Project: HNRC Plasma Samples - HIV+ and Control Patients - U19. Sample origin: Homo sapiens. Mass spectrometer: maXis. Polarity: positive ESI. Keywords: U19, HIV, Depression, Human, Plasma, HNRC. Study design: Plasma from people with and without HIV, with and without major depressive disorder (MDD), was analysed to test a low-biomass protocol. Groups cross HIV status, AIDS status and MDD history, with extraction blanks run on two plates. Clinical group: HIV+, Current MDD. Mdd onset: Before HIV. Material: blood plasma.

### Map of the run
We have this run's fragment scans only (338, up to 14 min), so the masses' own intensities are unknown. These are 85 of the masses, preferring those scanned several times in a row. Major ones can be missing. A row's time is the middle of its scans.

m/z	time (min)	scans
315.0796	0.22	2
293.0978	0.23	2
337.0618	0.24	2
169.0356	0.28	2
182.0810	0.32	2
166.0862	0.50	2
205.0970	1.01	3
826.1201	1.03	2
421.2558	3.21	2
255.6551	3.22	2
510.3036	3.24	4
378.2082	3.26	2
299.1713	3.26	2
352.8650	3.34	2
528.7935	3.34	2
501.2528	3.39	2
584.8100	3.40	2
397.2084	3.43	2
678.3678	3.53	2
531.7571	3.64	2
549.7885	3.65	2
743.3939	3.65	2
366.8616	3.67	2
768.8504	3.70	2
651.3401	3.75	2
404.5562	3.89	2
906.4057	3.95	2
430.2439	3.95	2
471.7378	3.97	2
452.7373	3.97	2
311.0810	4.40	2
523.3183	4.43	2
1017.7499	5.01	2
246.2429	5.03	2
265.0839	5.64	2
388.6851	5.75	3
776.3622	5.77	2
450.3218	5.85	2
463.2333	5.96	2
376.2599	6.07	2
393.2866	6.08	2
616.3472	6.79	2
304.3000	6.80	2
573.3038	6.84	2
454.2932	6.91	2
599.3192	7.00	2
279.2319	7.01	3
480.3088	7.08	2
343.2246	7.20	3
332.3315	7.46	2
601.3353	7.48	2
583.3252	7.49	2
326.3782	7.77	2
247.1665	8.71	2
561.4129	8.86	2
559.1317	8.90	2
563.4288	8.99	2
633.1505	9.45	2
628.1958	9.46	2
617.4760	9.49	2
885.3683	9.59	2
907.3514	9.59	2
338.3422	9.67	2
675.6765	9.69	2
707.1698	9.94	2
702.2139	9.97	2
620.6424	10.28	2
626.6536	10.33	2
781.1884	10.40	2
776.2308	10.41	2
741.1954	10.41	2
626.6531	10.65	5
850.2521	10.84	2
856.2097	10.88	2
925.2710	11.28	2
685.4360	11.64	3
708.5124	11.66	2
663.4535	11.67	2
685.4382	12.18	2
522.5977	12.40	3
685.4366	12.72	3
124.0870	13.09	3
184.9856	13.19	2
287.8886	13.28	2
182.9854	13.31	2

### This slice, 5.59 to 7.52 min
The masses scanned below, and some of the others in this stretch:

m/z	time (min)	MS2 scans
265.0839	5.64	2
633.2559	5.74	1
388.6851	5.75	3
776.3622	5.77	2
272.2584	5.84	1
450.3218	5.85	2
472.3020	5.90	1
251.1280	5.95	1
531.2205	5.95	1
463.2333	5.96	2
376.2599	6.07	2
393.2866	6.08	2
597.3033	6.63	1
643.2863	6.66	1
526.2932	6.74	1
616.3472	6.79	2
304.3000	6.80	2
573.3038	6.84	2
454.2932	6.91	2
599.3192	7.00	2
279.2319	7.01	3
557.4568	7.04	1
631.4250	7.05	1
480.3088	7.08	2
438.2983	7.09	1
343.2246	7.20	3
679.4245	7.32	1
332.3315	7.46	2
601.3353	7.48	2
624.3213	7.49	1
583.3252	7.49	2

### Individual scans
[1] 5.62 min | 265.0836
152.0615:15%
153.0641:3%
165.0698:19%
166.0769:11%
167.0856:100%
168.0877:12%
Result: Candidate ion formulas, none certain: C15H14NaO3+, score 0.13. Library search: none.

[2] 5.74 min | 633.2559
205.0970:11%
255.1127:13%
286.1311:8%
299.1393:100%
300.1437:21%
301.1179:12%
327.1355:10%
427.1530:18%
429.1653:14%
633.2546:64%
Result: Tentative composition C33H37N4O9+.
Fragment ions: 205.0970 = C11H13N2O2+; 255.1127 = C15H15N2O2+; 299.1393 = C17H19N2O3+; 301.1179 = C16H17N2O4+; 327.1355 = C21H17N3O+•; 427.1530 = C27H23O5+; 429.1653 = C22H25N2O7+; 633.2546 = C33H37N4O9+ (precursor)

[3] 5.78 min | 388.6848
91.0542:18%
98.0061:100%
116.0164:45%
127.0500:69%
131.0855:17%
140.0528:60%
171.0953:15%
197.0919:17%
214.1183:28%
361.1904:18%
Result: Small ions: 131.0855 C10H11+, 127.0500 C5H7N2O2+, 91.0542 C7H7+. Often a marker: 91.0542 (benzyl or tropylium); isomers are possible. No confident formula. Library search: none.

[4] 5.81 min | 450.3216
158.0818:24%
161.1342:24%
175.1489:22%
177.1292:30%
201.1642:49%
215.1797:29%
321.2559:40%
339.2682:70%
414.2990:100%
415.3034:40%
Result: [M+H]+ of C26H43NO5, probably Glycoursodeoxycholic acid, CC(CCC(=O)NCC(=O)O)C1CCC2C3C(O)CC4CC(O)CCC4(C)C3CCC12C.
Chance of each structure for C26H43NO5 [M+H]+: Glycoursodeoxycholic acid, CC(CCC(=O)NCC(=O)O)C1CCC2C3C(O)CC4CC(O)CCC4(C)C3CCC12C 0.82; glycodeoxycholic acid, CC(CCC(=O)NCC(=O)O)C1CCC2C3CCC4CC(O)CCC4(C)C3CC(O)C12C 0.03; none of these 0.15
Fragment ions: 158.0818 = C7H12NO3+ (*C(C)CCC(=O)NCC(=O)O); 201.1642 = C15H21+; 215.1797 = C16H23+; 321.2559 = C24H33+; 339.2682 = C24H35O+; 414.2990 = C26H40NO3+ (2 H2O lost)

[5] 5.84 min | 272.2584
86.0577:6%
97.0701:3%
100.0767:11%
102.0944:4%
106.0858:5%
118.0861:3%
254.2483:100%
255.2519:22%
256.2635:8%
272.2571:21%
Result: Ion C16H34NO2+, likely [M+H]+ of C16H33NO2; structure open.
Chance of each structure for C16H33NO2 [M+H]+: CCCCCCCCCCCCN1CCOC(O)C1 (in silico) 0.11; none of these 0.89
Fragment ions: 106.0858 = C4H12NO2+; 254.2483 = C16H32NO+ (H2O lost); 272.2571 = C16H34NO2+ (precursor)

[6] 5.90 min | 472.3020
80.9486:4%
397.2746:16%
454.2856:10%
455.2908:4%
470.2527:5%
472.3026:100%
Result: Appears at about the same time as scan 4, and together they fit one molecule, C26H43NO5, as [M+H]+ there and [M+Na]+ here. Going by this scan only: [M+Na]+ of C26H43NO5; probably glycodeoxycholic acid, CC(CCC(=O)NCC(=O)O)C1CCC2C3CCC4CC(O)CCC4(C)C3CC(O)C12C or a near isomer.

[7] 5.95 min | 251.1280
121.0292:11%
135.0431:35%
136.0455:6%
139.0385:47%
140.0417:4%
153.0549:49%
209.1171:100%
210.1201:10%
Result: Ion C14H19O4+, likely [M+H]+ of C14H18O4; structure open.
Fragment ions: 121.0292 = C7H5O2+; 135.0431 = C8H7O2+; 139.0385 = C7H7O3+; 153.0549 = C8H9O3+ (C6H10O lost); 209.1171 = C12H17O3+ (C2H2O lost)

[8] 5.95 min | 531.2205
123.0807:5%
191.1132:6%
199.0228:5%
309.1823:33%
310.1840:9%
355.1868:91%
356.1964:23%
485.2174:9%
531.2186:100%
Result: Ion C26H36NaO10+, likely [M+Na]+ of C26H36O10; structure open.
Fragment ions: 123.0807 = C8H11O+; 199.0228 = C8H7O6+; 309.1823 = C19H26NaO2+; 355.1868 = C20H28NaO4+; 531.2186 = C26H36NaO10+ (precursor)

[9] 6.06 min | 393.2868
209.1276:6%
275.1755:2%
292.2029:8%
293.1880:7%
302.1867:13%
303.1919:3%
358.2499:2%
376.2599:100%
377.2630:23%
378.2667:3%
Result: Tentatively CC(C)(C)C(=O)Nc1cc(NC(=O)C(C)(C)C)cc(NC(=O)C(C)(C)C)c1 (C21H33N3O3, [M+NH4]+).
Chance of each structure for C21H33N3O3 [M+NH4]+: CC(C)(C)C(=O)Nc1cc(NC(=O)C(C)(C)C)cc(NC(=O)C(C)(C)C)c1 0.67; N-[3,5-bis(2-methylbutanoylamino)phenyl]-2-methylbutanamide, CCC(C)C(=O)Nc1cc(NC(=O)C(C)CC)cc(NC(=O)C(C)CC)c1 0.05; none of these 0.28
Fragment ions: 209.1276 = C11H17N2O2+; 302.1867 = C19H26O3+•; 376.2599 = C21H34N3O3+ (NH3 lost)

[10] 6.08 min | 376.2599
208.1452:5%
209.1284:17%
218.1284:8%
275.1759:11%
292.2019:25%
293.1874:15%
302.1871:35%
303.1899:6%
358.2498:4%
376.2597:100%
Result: Elutes with scan 9, and the two masses fit one molecule, C21H33N3O3, as [M+NH4]+ there and [M+H]+ here. [M+H]+ of C21H33N3O3, probably CC(C)(C)C(=O)Nc1cc(NC(=O)C(C)(C)C)cc(NC(=O)C(C)(C)C)c1.
Chance of each structure for C21H33N3O3 [M+H]+: CC(C)(C)C(=O)Nc1cc(NC(=O)C(C)(C)C)cc(NC(=O)C(C)(C)C)c1 0.71; none of these 0.29
Fragment ions: 208.1452 = C13H20O2+•; 209.1284 = C11H17N2O2+; 218.1284 = C12H16N3O+; 275.1759 = C16H23N2O2+ (*c1cc(NC(=O)C(C)(C)C)cc(NC(=O)C(C)(C)C)c1); 292.2019 = C16H26N3O2+ (*Nc1cc(NC(=O)C(C)(C)C)cc(NC(=O)C(C)(C)C)c1); 293.1874 = C19H23N3+•; 358.2498 = C21H32N3O2+ (H2O lost); 376.2597 = C21H34N3O3+ (precursor)

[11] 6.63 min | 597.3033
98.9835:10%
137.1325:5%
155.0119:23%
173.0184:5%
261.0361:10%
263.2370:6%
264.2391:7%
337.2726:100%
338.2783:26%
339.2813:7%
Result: Tentatively the lipid LPI 18:2 (C27H49O12P, [M+H]+).
Fragment ions: 98.9835 = H4O4P+; 137.1325 = C10H17+; 261.0361 = C6H14O9P+; 263.2370 = C18H31O+; 337.2726 = C21H37O3+

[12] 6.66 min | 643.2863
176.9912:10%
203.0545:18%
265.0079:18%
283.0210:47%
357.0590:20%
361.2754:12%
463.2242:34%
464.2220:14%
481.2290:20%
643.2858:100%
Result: Tentatively the lipid LPI 20:4 (C29H49O12P, [M+Na]+).
Fragment ions: 176.9912 = C3H7NaO5P+; 203.0545 = C8H11O6+; 265.0079 = C6H11NaO8P+; 357.0590 = C11H18O11P+; 643.2858 = C29H49NaO12P+ (precursor)

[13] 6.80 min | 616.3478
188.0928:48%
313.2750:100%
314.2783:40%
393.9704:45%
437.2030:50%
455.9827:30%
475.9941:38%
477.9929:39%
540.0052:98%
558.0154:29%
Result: Ion C27H55NO12P+, likely [M+H]+ of C27H54NO12P; structure open. Much of the strong signal is not assigned to this ion.

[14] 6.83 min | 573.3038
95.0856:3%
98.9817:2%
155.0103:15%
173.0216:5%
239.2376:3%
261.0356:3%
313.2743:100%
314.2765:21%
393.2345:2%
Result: Likely the lipid LPI 16:0 (C25H49O12P, [M+H]+).
Fragment ions: 155.0103 = C3H8O5P+; 173.0216 = C3H10O6P+; 313.2743 = C19H37O3+

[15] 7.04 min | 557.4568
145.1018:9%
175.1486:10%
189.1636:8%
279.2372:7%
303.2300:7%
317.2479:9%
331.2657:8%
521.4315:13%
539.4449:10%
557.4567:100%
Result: The ion is C36H61O4+.

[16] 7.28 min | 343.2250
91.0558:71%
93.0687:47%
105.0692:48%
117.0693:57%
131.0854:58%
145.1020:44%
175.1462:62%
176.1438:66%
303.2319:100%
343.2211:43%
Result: Tentative composition C20H32NaO3+. A better scan would help confirm this.

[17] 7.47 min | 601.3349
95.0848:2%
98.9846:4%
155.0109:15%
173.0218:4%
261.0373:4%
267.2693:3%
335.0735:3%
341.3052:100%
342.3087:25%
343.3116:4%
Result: Likely the lipid LPI 18:0 (C27H53O12P, [M+H]+).
Fragment ions: 98.9846 = H4O4P+; 155.0109 = C3H8O5P+; 341.3052 = C21H41O3+

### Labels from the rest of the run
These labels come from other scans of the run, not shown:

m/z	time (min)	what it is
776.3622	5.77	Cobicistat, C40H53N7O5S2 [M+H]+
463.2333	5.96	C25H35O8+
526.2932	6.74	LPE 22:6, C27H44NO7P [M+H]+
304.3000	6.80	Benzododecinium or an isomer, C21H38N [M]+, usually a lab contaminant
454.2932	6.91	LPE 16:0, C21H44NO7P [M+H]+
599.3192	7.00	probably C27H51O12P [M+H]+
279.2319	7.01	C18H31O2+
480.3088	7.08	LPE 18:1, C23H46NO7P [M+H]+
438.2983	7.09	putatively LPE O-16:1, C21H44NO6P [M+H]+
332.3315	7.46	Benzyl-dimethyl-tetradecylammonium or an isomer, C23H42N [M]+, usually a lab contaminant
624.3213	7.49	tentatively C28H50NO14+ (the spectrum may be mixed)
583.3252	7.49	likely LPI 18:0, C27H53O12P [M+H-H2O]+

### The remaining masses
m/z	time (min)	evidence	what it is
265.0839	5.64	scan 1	unknown
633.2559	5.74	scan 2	tentatively C33H37N4O9+
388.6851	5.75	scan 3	unknown
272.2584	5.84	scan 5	probably C16H33NO2 [M+H]+
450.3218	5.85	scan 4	likely Glycoursodeoxycholic acid, C26H43NO5 [M+H]+
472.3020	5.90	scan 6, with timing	likely glycodeoxycholic acid or an isomer, C26H43NO5 [M+Na]+, though it may just be [M+Na]+ of the molecule that gives 450.3218 (likely Glycoursodeoxycholic acid)
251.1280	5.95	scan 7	probably C14H18O4 [M+H]+
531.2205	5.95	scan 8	probably C26H36O10 [M+Na]+
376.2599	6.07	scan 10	likely CC(C)(C)C(=O)Nc1cc(NC(=O)C(C)(C)C)cc(NC(=O)C(C)(C)C)c1, C21H33N3O3 [M+H]+, usually a lab contaminant
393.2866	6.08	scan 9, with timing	probably [M+NH4]+ of the molecule that gives 376.2599 (C21H33N3O3), usually a lab contaminant
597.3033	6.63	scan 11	tentatively LPI 18:2, C27H49O12P [M+H]+
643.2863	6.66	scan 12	tentatively LPI 20:4, C29H49O12P [M+Na]+
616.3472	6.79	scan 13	probably C27H54NO12P [M+H]+ (the spectrum may be mixed)
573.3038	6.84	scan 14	likely LPI 16:0, C25H49O12P [M+H]+
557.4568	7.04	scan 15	probably C36H61O4+
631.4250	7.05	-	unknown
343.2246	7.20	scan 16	tentatively C20H32NaO3+
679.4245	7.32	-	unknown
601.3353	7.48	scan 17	likely LPI 18:0, C27H53O12P [M+H]+

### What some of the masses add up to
- At 6.07 min, 2 masses probably come from one molecule, likely CC(C)(C)C(=O)Nc1cc(NC(=O)C(C)(C)C)cc(NC(=O)C(C)(C)C)c1 (C21H33N3O3), usually a lab contaminant: 376.2599 [M+H]+ and 393.2866 [M+NH4]+.